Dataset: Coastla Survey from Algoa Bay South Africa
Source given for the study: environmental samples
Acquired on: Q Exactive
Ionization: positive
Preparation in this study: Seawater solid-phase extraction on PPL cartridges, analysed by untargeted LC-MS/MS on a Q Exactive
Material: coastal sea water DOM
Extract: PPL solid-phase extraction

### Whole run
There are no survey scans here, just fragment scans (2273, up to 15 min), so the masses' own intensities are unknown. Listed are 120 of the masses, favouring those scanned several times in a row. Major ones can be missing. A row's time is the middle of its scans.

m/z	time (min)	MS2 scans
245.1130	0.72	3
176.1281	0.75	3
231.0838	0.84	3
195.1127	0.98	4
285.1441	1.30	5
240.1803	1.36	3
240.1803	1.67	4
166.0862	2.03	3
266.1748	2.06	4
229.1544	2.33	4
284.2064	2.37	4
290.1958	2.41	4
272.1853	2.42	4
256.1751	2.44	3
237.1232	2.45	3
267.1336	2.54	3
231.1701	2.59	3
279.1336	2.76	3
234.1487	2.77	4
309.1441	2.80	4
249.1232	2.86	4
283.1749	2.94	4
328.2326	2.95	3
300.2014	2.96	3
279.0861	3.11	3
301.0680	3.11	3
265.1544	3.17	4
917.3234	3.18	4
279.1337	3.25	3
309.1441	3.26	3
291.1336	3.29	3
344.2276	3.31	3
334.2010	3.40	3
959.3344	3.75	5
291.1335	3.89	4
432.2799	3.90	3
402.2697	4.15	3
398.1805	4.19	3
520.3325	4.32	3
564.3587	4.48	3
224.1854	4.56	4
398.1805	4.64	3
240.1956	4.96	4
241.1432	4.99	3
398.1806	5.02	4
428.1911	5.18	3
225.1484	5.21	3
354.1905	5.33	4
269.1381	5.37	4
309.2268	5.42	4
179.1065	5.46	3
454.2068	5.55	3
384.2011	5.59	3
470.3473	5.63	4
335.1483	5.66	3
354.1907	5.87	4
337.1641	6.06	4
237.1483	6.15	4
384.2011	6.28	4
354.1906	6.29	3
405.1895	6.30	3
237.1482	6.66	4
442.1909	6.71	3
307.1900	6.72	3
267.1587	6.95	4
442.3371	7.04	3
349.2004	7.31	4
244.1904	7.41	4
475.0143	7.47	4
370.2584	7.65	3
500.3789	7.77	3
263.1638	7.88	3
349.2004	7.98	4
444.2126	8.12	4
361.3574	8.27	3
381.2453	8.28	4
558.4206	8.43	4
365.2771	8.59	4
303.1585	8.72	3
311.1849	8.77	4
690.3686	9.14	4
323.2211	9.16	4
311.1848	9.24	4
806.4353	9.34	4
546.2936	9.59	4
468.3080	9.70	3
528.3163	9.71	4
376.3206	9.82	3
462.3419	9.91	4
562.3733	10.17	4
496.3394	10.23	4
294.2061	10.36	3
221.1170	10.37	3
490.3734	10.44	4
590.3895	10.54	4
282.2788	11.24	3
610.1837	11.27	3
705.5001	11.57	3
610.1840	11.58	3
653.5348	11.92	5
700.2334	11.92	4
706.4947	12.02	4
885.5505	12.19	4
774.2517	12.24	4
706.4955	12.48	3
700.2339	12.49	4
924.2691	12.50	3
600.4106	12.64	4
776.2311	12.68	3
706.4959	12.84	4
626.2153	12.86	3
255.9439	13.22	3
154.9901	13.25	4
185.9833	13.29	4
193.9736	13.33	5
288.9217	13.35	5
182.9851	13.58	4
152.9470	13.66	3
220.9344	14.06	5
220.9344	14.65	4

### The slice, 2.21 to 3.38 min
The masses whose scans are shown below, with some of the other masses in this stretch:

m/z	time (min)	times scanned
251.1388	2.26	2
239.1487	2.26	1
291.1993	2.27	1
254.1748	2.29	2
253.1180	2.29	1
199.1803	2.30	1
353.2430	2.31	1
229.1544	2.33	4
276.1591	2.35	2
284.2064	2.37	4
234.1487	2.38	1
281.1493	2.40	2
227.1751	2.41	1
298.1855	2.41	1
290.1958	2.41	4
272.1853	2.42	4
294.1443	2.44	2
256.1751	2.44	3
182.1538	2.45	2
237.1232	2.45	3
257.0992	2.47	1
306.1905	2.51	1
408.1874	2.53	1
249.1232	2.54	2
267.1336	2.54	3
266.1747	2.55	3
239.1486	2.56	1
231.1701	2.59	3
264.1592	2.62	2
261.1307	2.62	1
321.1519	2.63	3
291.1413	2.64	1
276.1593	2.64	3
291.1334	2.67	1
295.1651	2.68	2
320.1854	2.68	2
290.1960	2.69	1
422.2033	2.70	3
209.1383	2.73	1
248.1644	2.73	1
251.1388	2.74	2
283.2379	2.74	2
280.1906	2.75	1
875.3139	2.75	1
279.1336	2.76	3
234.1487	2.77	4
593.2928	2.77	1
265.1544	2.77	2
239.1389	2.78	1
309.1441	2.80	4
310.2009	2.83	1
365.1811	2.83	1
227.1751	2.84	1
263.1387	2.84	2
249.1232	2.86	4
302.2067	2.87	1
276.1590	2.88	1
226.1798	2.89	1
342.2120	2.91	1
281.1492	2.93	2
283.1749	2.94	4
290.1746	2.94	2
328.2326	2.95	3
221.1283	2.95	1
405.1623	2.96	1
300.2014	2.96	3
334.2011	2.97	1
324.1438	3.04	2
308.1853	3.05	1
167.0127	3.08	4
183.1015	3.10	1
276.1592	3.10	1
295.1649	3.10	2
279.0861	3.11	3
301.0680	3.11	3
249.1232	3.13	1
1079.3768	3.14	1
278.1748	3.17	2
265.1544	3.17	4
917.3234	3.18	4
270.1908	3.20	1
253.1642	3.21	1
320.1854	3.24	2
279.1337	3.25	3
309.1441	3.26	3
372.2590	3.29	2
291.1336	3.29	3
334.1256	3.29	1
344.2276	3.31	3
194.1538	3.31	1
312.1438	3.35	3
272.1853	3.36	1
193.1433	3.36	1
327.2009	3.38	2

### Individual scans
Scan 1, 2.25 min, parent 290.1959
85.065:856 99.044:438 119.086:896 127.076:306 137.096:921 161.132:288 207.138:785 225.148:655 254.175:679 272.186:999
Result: Composition C14H28NO5+; not identified further. (p = 0.99).
Assigned peaks: m/z 85.065 C5H9O+; m/z 99.044 C5H7O2+; m/z 119.086 C9H11+; m/z 127.076 C7H11O2+; m/z 137.096 C9H13O+; m/z 161.132 C12H17+; m/z 207.138 C13H19O2+; m/z 225.148 C13H21O3+; m/z 254.175 C14H24NO3+; m/z 272.186 C14H26NO4+

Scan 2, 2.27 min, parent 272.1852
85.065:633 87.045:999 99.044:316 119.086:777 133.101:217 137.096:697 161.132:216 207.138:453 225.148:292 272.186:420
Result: Tentative composition C14H26NO4+. (p = 0.82).
Assigned peaks: m/z 85.065 C5H9O+; m/z 87.045 C4H7O2+; m/z 99.044 C5H7O2+; m/z 119.086 C9H11+; m/z 133.101 C10H13+; m/z 137.096 C9H13O+; m/z 161.132 C12H17+; m/z 207.138 C13H19O2+; m/z 225.148 C13H21O3+; m/z 272.186 C14H26NO4+ precursor

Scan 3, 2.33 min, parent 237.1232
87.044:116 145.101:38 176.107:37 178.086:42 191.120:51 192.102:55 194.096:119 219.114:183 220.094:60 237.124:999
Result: Composition C12H17N2O3+; not identified further. (p = 0.99).
Assigned peaks: m/z 87.044 C4H7O2+; m/z 145.101 C11H13+; m/z 176.107 C11H14NO+; m/z 178.086 C10H12NO2+; m/z 192.102 C11H14NO2+; m/z 219.114 C12H15N2O2+; m/z 237.124 C12H17N2O3+ precursor

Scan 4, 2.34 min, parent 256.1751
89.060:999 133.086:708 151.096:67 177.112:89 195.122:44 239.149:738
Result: C10H22O6, seen as [M+NH4]+; assigned to pentaethylene glycol, OCCOCCOCCOCCOCCO. (p = 0.91). Class: Organooxygen compounds.
Candidates for C10H22O6 [M+NH4]+, with the chance of each: pentaethylene glycol, OCCOCCOCCOCCOCCO 0.91; not listed 0.09
Assigned peaks: m/z 89.060 C4H9O2+ (piece *CCOCCO); m/z 133.086 C6H13O3+ (piece *CCOCCOCCO); m/z 151.096 C6H15O4+ (piece *OCCOCCOCCO); m/z 177.112 C8H17O4+ (piece *CCOCCOCCOCCO); m/z 195.122 C8H19O5+ (piece *OCCOCCOCCOCCO); m/z 239.149 C10H23O6+

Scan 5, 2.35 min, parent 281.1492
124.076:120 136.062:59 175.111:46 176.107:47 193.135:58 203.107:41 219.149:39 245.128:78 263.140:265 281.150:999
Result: Tentative composition C14H21N2O4+. (p = 0.79).
Assigned peaks: m/z 124.076 C7H10NO+; m/z 175.111 C12H15O+; m/z 176.107 C11H14NO+; m/z 193.135 C11H17N2O+; m/z 203.107 C13H15O2+; m/z 219.149 C13H19N2O+; m/z 263.140 C14H19N2O3+; m/z 281.150 C14H21N2O4+ precursor

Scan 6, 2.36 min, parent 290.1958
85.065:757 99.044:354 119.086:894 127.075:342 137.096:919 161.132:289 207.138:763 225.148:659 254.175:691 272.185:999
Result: Composition C14H28NO5+; not identified further. (p = 0.99).
Assigned peaks: m/z 85.065 C5H9O+; m/z 99.044 C5H7O2+; m/z 119.086 C9H11+; m/z 127.075 C7H11O2+; m/z 137.096 C9H13O+; m/z 161.132 C12H17+; m/z 207.138 C13H19O2+; m/z 225.148 C13H21O3+; m/z 254.175 C14H24NO3+; m/z 272.185 C14H26NO4+

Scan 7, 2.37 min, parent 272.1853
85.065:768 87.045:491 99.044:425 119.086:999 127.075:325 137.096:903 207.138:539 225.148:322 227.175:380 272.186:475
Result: Tentative composition C14H26NO4+. (p = 0.82).
Assigned peaks: m/z 85.065 C5H9O+; m/z 87.045 C4H7O2+; m/z 99.044 C5H7O2+; m/z 119.086 C9H11+; m/z 127.075 C7H11O2+; m/z 137.096 C9H13O+; m/z 207.138 C13H19O2+; m/z 225.148 C13H21O3+; m/z 272.186 C14H26NO4+ precursor

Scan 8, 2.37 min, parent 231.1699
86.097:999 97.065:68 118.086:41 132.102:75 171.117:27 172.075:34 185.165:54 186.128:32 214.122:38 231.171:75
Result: Tentatively H-Ile-Val-OH, CCC(C)C(N)C(=O)NC(C(=O)O)C(C)C or a related isomer (C11H22N2O3, [M+H]+). (p = 0.53). Class: Carboxylic acids and derivatives. A better scan would help confirm this.
Candidates for C11H22N2O3 [M+H]+, with the chance of each: H-Ile-Val-OH, CCC(C)C(N)C(=O)NC(C(=O)O)C(C)C 0.47; Leucylvaline, CC(C)CC(N)C(=O)NC(C(=O)O)C(C)C 0.06; not listed 0.47
Assigned peaks: m/z 86.097 C5H12N+; m/z 97.065 C6H9O+; m/z 118.086 C5H12NO2+; m/z 132.102 C6H14NO2+; m/z 185.165 C10H21N2O+; m/z 231.171 C11H23N2O3+ precursor

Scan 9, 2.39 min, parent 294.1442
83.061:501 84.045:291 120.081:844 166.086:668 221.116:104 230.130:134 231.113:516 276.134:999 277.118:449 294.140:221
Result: Tentatively Gln-Phe, NC(=O)CCC(N)C(=O)NC(Cc1ccccc1)C(=O)O or a related isomer (C14H19N3O4, [M+H]+). (p = 0.68). Class: Carboxylic acids and derivatives.
Assigned peaks: m/z 83.061 C4H7N2+; m/z 84.045 C4H6NO+; m/z 120.081 C8H10N+; m/z 166.086 C9H12NO2+; m/z 221.116 C11H15N3O2+•; m/z 230.130 C13H16N3O+; m/z 231.113 C13H15N2O2+; m/z 276.134 C14H18N3O3+; m/z 277.118 C14H17N2O4+

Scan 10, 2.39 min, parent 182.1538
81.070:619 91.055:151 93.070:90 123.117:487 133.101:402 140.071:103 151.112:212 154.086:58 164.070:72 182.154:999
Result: Composition C11H20NO+; not identified further. (p = 1.00).
Assigned peaks: m/z 81.070 C6H9+; m/z 91.055 C7H7+; m/z 93.070 C7H9+; m/z 123.117 C9H15+; m/z 133.101 C10H13+; m/z 151.112 C10H15O+; m/z 182.154 C11H20NO+ precursor

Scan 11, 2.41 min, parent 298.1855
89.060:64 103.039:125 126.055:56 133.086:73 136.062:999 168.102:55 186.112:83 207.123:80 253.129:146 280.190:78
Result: Composition C12H28NO7+; not identified further. A better scan would help confirm this.

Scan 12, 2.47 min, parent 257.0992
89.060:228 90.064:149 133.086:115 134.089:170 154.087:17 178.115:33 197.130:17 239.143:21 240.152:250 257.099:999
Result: Composition C10H18NaO6+; not identified further. Another ion of the same compound would help confirm this.

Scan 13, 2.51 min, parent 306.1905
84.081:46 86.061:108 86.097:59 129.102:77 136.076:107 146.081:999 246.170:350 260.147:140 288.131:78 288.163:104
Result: Precursor loses C2H4O2 to 246.170. By mass alone: 146.081 C6H12NO3+, 136.076 C8H10NO+, 129.102 C6H13N2O+, 86.097 C5H12N+, 86.061 C4H8NO+. Formula candidates: C14H28NO6+, score 0.50.

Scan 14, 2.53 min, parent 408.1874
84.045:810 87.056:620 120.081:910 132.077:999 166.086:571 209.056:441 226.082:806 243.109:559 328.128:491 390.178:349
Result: Likely Asn-Gln-Phe, NC(=O)CCC(NC(=O)C(N)CC(N)=O)C(=O)NC(Cc1ccccc1)C(=O)O or a close isomer (C18H25N5O6, [M+H]+). (p = 0.75). Class: Polypeptides.
Assigned peaks: m/z 84.045 C4H6NO+; m/z 87.056 C3H7N2O+; m/z 120.081 C8H10N+; m/z 132.077 C4H10N3O2+; m/z 166.086 C9H12NO2+; m/z 209.056 C9H9N2O4+; m/z 226.082 C9H12N3O4+; m/z 243.109 C9H15N4O4+; m/z 390.178 C18H24N5O5+

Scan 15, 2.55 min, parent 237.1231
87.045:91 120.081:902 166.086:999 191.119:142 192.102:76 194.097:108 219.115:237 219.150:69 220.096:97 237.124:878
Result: Tentatively Ala-phe, CC(N)C(=O)NC(Cc1ccccc1)C(=O)O or a related isomer (C12H16N2O3, [M+H]+). (p = 0.53).
Assigned peaks: m/z 87.045 C4H7O2+; m/z 120.081 C8H10N+; m/z 166.086 C9H12NO2+; m/z 191.119 C11H15N2O+; m/z 192.102 C11H14NO2+; m/z 237.124 C12H17N2O3+ precursor

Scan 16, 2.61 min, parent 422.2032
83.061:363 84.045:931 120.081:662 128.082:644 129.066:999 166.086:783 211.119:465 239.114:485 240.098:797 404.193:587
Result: Likely Gln-Gln-Phe, NC(=O)CCC(N)C(=O)NC(CCC(N)=O)C(=O)NC(Cc1ccccc1)C(=O)O or a close isomer (C19H27N5O6, [M+H]+). (p = 0.72).
Assigned peaks: m/z 83.061 C4H7N2+; m/z 84.045 C4H6NO+; m/z 120.081 C8H10N+; m/z 128.082 C5H10N3O+; m/z 129.066 C5H9N2O2+; m/z 166.086 C9H12NO2+; m/z 239.114 C10H15N4O3+; m/z 240.098 C10H14N3O4+; m/z 404.193 C19H26N5O5+

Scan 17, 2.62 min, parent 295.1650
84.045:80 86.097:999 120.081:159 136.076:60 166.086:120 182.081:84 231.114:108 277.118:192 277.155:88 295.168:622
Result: Tentatively H-Leu-Tyr-OH, CC(C)CC(N)C(=O)NC(Cc1ccc(O)cc1)C(=O)O or a related isomer (C15H22N2O4, [M+H]+). (p = 0.53). Class: Carboxylic acids and derivatives.
Assigned peaks: m/z 84.045 C4H6NO+; m/z 86.097 C5H12N+; m/z 120.081 C8H10N+; m/z 136.076 C8H10NO+; m/z 166.086 C9H12NO2+; m/z 182.081 C9H12NO3+; m/z 231.114 C13H15N2O2+; m/z 277.155 C15H21N2O3+; m/z 295.168 C15H23N2O4+ precursor

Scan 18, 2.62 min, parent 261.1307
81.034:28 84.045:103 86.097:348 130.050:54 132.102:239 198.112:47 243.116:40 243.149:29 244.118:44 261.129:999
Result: By mass alone: 132.102 C6H14NO2+, 81.034 C5H5O+.

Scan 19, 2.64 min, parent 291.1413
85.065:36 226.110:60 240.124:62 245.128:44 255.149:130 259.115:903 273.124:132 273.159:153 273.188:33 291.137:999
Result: Probably not a sample metabolite as such: calcium adduct ion, CaC11H27N2O2S+. (p = 0.51)

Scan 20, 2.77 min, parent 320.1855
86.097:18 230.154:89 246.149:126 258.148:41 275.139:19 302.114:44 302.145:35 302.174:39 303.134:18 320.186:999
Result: Composition C18H26NO4+; not identified further. (p = 0.98).
Assigned peaks: m/z 86.097 C5H12N+; m/z 230.154 C15H20NO+; m/z 246.149 C15H20NO2+; m/z 320.186 C18H26NO4+ precursor

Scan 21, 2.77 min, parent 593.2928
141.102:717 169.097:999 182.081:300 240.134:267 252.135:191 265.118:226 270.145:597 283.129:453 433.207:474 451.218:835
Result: C27H41N6O9+; most likely C27H40N6O9 as [M+H]+. No structure assigned. (p = 0.99). Class: Polypeptides.
Candidates for C27H40N6O9 [M+H]+, with the chance of each: CC(N)C(=O)NC(C)C(=O)N1CCCC1C(=O)NC(C)C(=O)NC(C(=O)NC(Cc1ccc(O)cc1)C(=O)O)C(C)O (in silico) 0.16; not listed 0.84
Assigned peaks: m/z 141.102 C7H13N2O+; m/z 169.097 C8H13N2O2+; m/z 182.081 C9H12NO3+; m/z 240.134 C11H18N3O3+; m/z 252.135 C12H18N3O3+; m/z 265.118 C13H17N2O4+; m/z 270.145 C12H20N3O4+; m/z 283.129 C13H19N2O5+; m/z 433.207 C18H31N3O9+•

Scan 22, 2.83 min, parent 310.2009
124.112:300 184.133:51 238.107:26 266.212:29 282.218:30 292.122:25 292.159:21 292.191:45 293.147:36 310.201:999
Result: Composition C17H28NO4+; not identified further. (p = 0.98).
Assigned peaks: m/z 124.112 C8H14N+; m/z 184.133 C10H18NO2+; m/z 238.107 C12H16NO4+; m/z 266.212 C16H28NO2+; m/z 292.191 C17H26NO3+; m/z 310.201 C17H28NO4+ precursor

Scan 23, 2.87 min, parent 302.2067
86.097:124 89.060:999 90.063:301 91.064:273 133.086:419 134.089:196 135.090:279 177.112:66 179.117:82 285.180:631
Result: Precursor loses NH3 to 285.180. By mass alone: 133.086 C6H13O3+, 89.060 C4H9O2+, 86.097 C5H12N+. Possible markers: 133.086 (polyethylene glycol unit), 89.060 (polyethylene glycol unit).

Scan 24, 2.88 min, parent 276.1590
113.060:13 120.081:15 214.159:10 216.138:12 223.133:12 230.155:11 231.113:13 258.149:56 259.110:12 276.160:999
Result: Composition C16H22NO3+; not identified further. (p = 0.98).
Assigned peaks: m/z 113.060 C6H9O2+; m/z 120.081 C8H10N+; m/z 214.159 C15H20N+; m/z 216.138 C14H18NO+; m/z 223.133 C13H19O3+; m/z 230.155 C15H20NO+; m/z 258.149 C16H20NO2+; m/z 276.160 C16H22NO3+ precursor

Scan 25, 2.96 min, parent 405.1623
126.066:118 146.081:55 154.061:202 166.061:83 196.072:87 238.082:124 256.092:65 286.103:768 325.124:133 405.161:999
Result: By mass alone: 126.066 C5H8N3O+. Formula candidates: C16H21N8O5+, score 0.14.

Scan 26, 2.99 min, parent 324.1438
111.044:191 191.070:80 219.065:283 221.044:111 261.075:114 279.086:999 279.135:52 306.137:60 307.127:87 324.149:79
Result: Tentative composition C16H22NO6+. (p = 0.83).
Assigned peaks: m/z 111.044 C6H7O2+; m/z 191.070 C11H11O3+; m/z 219.065 C12H11O4+; m/z 221.044 C11H9O5+; m/z 279.086 C14H15O6+; m/z 324.149 C16H22NO6+ precursor

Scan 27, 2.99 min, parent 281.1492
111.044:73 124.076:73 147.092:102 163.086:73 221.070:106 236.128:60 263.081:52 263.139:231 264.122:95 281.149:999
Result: Tentative composition C14H21N2O4+. (p = 0.84).
Assigned peaks: m/z 111.044 C6H7O2+; m/z 124.076 C7H10NO+; m/z 147.092 C9H11N2+; m/z 163.086 C9H11N2O+; m/z 236.128 C13H18NO3+; m/z 263.139 C14H19N2O3+; m/z 281.149 C14H21N2O4+ precursor

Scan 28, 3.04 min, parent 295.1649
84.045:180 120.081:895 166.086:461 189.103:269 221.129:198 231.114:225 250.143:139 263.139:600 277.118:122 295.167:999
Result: C15H23N2O4+; most likely C15H22N2O4 as [M+H]+. No structure assigned. (p = 0.77). Class: Carboxylic acids and derivatives.
Assigned peaks: m/z 84.045 C4H6NO+; m/z 120.081 C8H10N+; m/z 166.086 C9H12NO2+; m/z 189.103 C11H13N2O+; m/z 221.129 C12H17N2O2+; m/z 231.114 C13H15N2O2+; m/z 263.139 C14H19N2O3+; m/z 295.167 C15H23N2O4+ precursor

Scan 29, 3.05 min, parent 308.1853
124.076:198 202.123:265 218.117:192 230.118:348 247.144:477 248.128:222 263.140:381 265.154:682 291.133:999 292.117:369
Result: Tentative composition C17H26NO4+. A better scan would help confirm this. Much of the strong signal is not assigned to this ion.

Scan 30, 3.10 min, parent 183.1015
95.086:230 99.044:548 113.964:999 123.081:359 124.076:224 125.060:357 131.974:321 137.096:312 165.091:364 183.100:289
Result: C10H15O3+; most likely C10H14O3 as [M+H]+. No structure assigned. (p = 0.83).
Assigned peaks: m/z 95.086 C7H11+; m/z 99.044 C5H7O2+; m/z 123.081 C8H11O+; m/z 125.060 C7H9O2+; m/z 137.096 C9H13O+; m/z 165.091 C10H13O2+; m/z 183.100 C10H15O3+ precursor

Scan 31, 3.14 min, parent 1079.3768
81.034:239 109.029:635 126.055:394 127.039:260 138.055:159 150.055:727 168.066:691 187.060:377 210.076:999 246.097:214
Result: By mass alone: 168.066 C8H10NO3+, 150.055 C8H8NO2+, 138.055 C7H8NO2+, 127.039 C6H7O3+, 126.055 C6H8NO2+, 109.029 C6H5O2+, 81.034 C5H5O+.

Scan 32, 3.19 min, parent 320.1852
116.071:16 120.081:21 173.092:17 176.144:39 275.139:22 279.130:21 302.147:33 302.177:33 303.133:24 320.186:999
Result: Composition C18H26NO4+; not identified further. (p = 0.93).
Candidates for C18H25NO4 [M+H]+, with the chance of each: Coronatine, CCC1C=C(C(=O)NC2(C(=O)O)CC2CC)C2CCC(=O)C2C1 0.15; not listed 0.85
Assigned peaks: m/z 116.071 C5H10NO2+; m/z 120.081 C8H10N+; m/z 176.144 C12H18N+; m/z 302.177 C18H24NO3+; m/z 320.186 C18H26NO4+ precursor

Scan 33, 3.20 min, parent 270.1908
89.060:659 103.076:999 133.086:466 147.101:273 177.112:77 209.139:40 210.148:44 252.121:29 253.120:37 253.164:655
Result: C11H24O6, seen as [M+NH4]+; assigned to 2,5,8,11,14-Pentaoxahexadecan-16-ol, COCCOCCOCCOCCOCCO. (p = 0.95). Class: Organooxygen compounds.
Candidates for C11H24O6 [M+NH4]+, with the chance of each: 2,5,8,11,14-Pentaoxahexadecan-16-ol, COCCOCCOCCOCCOCCO 0.95; not listed 0.05
Assigned peaks: m/z 89.060 C4H9O2+; m/z 103.076 C5H11O2+ (piece *CCOCCOC); m/z 133.086 C6H13O3+; m/z 147.101 C7H15O3+ (piece *CCOCCOCCOC); m/z 177.112 C8H17O4+; m/z 253.164 C11H25O6+

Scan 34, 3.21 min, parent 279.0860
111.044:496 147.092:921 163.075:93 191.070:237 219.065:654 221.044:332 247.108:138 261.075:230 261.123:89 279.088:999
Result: Tentative composition C14H15O6+. (p = 0.75).
Assigned peaks: m/z 111.044 C6H7O2+; m/z 163.075 C10H11O2+; m/z 191.070 C11H11O3+; m/z 219.065 C12H11O4+; m/z 221.044 C11H9O5+; m/z 261.075 C14H13O5+; m/z 279.088 C14H15O6+ precursor

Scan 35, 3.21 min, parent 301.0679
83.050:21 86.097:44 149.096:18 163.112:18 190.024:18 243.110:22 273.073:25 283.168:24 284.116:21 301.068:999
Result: Precursor loses CO to 273.073. By mass alone: 149.096 C10H13O+, 86.097 C5H12N+. Possible markers: 86.097 (leucine or isoleucine immonium).

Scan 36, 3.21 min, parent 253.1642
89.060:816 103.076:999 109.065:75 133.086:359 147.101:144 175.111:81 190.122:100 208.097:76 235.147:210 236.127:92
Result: Appears at about the same time as scan 33, and together they fit one molecule, C11H24O6, as [M+NH4]+ there and [M+H]+ here. Going by this scan only: Formula candidates: C11H25O6+, score 0.67. If right, neutral C11H24O6, [M+H]+. Under C11H25O6+: assigned product ions: 147.101 C7H15O3+, 133.086 C6H13O3+, 109.065 C7H9O+, 103.076 C5H11O2+, 89.060 C4H9O2+.

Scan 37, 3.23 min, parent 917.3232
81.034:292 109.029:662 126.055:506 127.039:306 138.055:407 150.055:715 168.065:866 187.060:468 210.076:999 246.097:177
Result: C36H57N2O25+; most likely C36H56N2O25 as [M+H]+. No structure assigned. (p = 0.71).
Assigned peaks: m/z 81.034 C5H5O+; m/z 109.029 C6H5O2+; m/z 126.055 C6H8NO2+; m/z 127.039 C6H7O3+; m/z 138.055 C7H8NO2+; m/z 150.055 C8H8NO2+; m/z 168.065 C8H10NO3+; m/z 187.060 C8H11O5+; m/z 210.076 C10H12NO4+; m/z 246.097 C10H16NO6+

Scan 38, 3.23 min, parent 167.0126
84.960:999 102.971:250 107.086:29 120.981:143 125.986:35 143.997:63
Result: Likely inorganic or metal-containing ion. (p = 0.80)

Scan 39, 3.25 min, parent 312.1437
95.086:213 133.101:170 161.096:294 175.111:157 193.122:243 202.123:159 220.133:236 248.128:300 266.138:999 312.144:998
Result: Putatively 3-Pyrrolidineacetic acid, 2-carboxy-4-[(1Z,3E,5R)-5-carboxy-1-methyl-1,3-hexadien-1-yl]-, (2S,3S,4S)- (C15H21NO6, [M+H]+): CC(=CC=CC(C)C(=O)O)C1CNC(C(=O)O)C1CC(=O)O. Class: Organic acids and derivatives > Carboxylic acids and derivatives.
Assigned peaks: m/z 95.086 C7H11+; m/z 133.101 C10H13+; m/z 161.096 C11H13O+; m/z 175.111 C12H15O+; m/z 193.122 C12H17O2+; m/z 202.123 C13H16NO+; m/z 220.133 C13H18NO2+; m/z 248.128 C14H18NO3+; m/z 266.138 C14H20NO4+; m/z 312.144 C15H22NO6+ precursor

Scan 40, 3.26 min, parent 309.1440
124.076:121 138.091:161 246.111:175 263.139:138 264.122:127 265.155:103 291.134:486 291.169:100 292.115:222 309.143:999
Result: Precursor loses H2O to 291.134, CO2 to 265.155, CH2O2 to 263.139. By mass alone: 138.091 C8H12NO+, 124.076 C7H10NO+.

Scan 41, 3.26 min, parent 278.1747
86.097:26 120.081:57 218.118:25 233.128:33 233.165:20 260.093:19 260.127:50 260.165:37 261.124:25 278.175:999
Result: Composition C16H24NO3+; not identified further. (p = 1.00).
Assigned peaks: m/z 86.097 C5H12N+; m/z 120.081 C8H10N+; m/z 218.118 C13H16NO2+; m/z 260.165 C16H22NO2+; m/z 278.175 C16H24NO3+ precursor

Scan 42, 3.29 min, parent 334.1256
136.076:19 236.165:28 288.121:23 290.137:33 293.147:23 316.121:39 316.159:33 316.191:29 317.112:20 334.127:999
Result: Comes out with scan 39, and together they fit one molecule, C15H21NO6, as [M+H]+ there and [M+Na]+ here. So this ion is probably C15H21NNaO6+.
Assigned peaks: m/z 136.076 C8H10NO+; m/z 288.121 C14H19NNaO4+; m/z 290.137 C14H21NNaO4+; m/z 334.127 C15H21NNaO6+ precursor

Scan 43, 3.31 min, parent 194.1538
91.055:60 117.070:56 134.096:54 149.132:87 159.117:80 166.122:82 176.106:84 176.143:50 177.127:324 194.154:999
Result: C12H20NO+; most likely C12H19NO as [M+H]+. No structure assigned. (p = 0.85).
Assigned peaks: m/z 91.055 C7H7+; m/z 117.070 C9H9+; m/z 134.096 C9H12N+; m/z 149.132 C11H17+; m/z 159.117 C12H15+; m/z 166.122 C10H16NO+; m/z 176.143 C12H18N+; m/z 177.127 C12H17O+; m/z 194.154 C12H20NO+ precursor

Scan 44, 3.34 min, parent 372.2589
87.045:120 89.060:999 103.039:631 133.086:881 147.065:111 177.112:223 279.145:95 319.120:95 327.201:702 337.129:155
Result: C16H38NO8+; most likely C16H34O8 as [M+NH4]+. No structure assigned. (p = 0.82). Class: Organooxygen compounds.
Assigned peaks: m/z 87.045 C4H7O2+; m/z 89.060 C4H9O2+; m/z 103.039 C4H7O3+; m/z 133.086 C6H13O3+; m/z 147.065 C6H11O4+; m/z 177.112 C8H17O4+

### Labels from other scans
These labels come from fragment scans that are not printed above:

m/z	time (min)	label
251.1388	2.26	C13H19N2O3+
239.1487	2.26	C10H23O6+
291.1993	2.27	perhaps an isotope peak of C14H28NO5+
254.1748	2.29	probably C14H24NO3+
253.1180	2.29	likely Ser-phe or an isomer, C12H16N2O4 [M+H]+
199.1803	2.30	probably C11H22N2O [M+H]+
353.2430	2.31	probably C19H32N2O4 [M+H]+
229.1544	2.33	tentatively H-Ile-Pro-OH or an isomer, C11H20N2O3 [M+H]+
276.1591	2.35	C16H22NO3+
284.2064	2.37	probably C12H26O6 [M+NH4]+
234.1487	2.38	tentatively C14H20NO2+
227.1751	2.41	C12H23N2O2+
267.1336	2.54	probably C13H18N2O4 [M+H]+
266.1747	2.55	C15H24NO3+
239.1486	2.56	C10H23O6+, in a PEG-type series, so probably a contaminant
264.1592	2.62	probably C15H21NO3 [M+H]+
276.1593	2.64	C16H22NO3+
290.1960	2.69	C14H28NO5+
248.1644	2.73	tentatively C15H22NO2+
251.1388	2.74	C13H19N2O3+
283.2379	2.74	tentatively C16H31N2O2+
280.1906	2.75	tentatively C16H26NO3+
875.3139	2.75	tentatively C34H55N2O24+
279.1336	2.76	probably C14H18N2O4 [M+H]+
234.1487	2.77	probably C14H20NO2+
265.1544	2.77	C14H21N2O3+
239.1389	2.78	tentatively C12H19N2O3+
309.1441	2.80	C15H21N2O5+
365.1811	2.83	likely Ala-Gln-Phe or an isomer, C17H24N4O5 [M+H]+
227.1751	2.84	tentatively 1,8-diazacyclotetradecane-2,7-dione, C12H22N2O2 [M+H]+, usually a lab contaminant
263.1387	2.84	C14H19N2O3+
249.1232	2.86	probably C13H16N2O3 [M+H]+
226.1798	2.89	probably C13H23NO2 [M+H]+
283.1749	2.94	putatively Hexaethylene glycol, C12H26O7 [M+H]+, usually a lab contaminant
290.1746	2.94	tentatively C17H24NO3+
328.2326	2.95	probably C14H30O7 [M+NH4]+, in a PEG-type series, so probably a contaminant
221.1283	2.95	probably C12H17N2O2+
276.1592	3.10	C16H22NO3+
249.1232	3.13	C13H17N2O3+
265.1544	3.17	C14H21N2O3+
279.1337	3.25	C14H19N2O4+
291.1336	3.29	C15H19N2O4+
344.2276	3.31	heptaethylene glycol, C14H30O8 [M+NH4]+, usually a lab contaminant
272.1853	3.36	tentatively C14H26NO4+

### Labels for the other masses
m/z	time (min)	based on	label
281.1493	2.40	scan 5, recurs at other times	tentatively C14H21N2O4+ (perhaps background, or a peak's tail)
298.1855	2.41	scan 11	probably C12H28NO7+
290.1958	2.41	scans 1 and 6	C14H28NO5+
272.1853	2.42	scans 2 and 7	tentatively C14H26NO4+
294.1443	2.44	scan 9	tentatively Gln-Phe or an isomer, C14H19N3O4 [M+H]+
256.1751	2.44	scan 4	pentaethylene glycol, C10H22O6 [M+NH4]+, usually a lab contaminant
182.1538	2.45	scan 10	C11H20NO+
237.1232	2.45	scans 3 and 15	tentatively Ala-phe or an isomer, C12H16N2O3 [M+H]+
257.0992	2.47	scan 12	probably C10H18NaO6+
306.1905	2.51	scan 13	unknown
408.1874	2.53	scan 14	likely Asn-Gln-Phe or an isomer, C18H25N5O6 [M+H]+
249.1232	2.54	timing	probably [M+H-H2O]+ of the molecule that gives 267.1336 (C13H18N2O4)
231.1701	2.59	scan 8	tentatively H-Ile-Val-OH or an isomer, C11H22N2O3 [M+H]+
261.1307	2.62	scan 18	unknown
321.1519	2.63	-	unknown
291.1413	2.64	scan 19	probably a calcium adduct ion
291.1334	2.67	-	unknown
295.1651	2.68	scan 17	tentatively H-Leu-Tyr-OH or an isomer, C15H22N2O4 [M+H]+
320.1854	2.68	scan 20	C18H26NO4+
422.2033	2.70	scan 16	likely Gln-Gln-Phe or an isomer, C19H27N5O6 [M+H]+
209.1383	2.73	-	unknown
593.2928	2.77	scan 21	probably C27H40N6O9 [M+H]+
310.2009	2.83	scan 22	C17H28NO4+
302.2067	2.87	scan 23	unknown
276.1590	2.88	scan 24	C16H22NO3+
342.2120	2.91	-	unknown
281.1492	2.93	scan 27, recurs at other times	tentatively C14H21N2O4+ (perhaps background, or a peak's tail)
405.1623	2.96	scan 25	unknown
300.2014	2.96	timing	probably [M+NH4]+ of the molecule that gives 283.1749 (putatively Hexaethylene glycol), usually a lab contaminant
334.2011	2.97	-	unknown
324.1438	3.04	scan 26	tentatively C16H22NO6+
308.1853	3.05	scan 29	tentatively C17H26NO4+ (the spectrum may be mixed)
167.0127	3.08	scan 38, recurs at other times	probably an inorganic or metal-containing ion (perhaps background, or a peak's tail)
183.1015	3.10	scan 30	probably C10H14O3 [M+H]+
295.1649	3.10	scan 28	probably C15H22N2O4 [M+H]+
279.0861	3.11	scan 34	tentatively C14H15O6+
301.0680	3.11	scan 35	unknown
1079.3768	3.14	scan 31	unknown
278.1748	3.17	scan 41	C16H24NO3+
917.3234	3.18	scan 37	probably C36H56N2O25 [M+H]+
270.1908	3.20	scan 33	2,5,8,11,14-Pentaoxahexadecan-16-ol, C11H24O6 [M+NH4]+, usually a lab contaminant
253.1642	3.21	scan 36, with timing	probably [M+H]+ of the molecule that gives 270.1908 (2,5,8,11,14-Pentaoxahexadecan-16-ol), usually a lab contaminant
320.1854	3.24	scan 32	C18H26NO4+
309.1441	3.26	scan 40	unknown
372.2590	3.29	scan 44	probably C16H34O8 [M+NH4]+, in a PEG-type series, so probably a contaminant
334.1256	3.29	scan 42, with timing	probably [M+Na]+ of the molecule that gives 312.1438 (C15H21NO6)
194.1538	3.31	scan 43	probably C12H19NO [M+H]+
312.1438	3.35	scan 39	putatively 3-Pyrrolidineacetic acid, 2-carboxy-4-[(1Z,3E,5R)-5-carboxy-1-methyl-1,3-hexadien-1-yl]-, (2S,3S,4S)-, C15H21NO6 [M+H]+
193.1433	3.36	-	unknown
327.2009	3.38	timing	probably [M+H]+ of the molecule that gives 344.2276 (heptaethylene glycol), usually a lab contaminant

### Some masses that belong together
- At 2.54 min, 2 masses probably come from one molecule, C13H18N2O4: 267.1336 [M+H]+ and 249.1232 [M+H-H2O]+.
- At 2.94 min, 2 masses probably come from one molecule, putatively Hexaethylene glycol (C12H26O7), usually a lab contaminant: 283.1749 [M+H]+ and 300.2014 [M+NH4]+.
- At 3.20 min, 2 masses probably come from one molecule, 2,5,8,11,14-Pentaoxahexadecan-16-ol (C11H24O6), usually a lab contaminant: 270.1908 [M+NH4]+ and 253.1642 [M+H]+.
- At 3.31 min, 2 masses probably come from one molecule, heptaethylene glycol (C14H30O8), usually a lab contaminant: 344.2276 [M+NH4]+ and 327.2009 [M+H]+.
- At 3.35 min, 2 masses probably come from one molecule, putatively 3-Pyrrolidineacetic acid, 2-carboxy-4-[(1Z,3E,5R)-5-carboxy-1-methyl-1,3-hexadien-1-yl]-, (2S,3S,4S)- (C15H21NO6): 312.1438 [M+H]+ and 334.1256 [M+Na]+.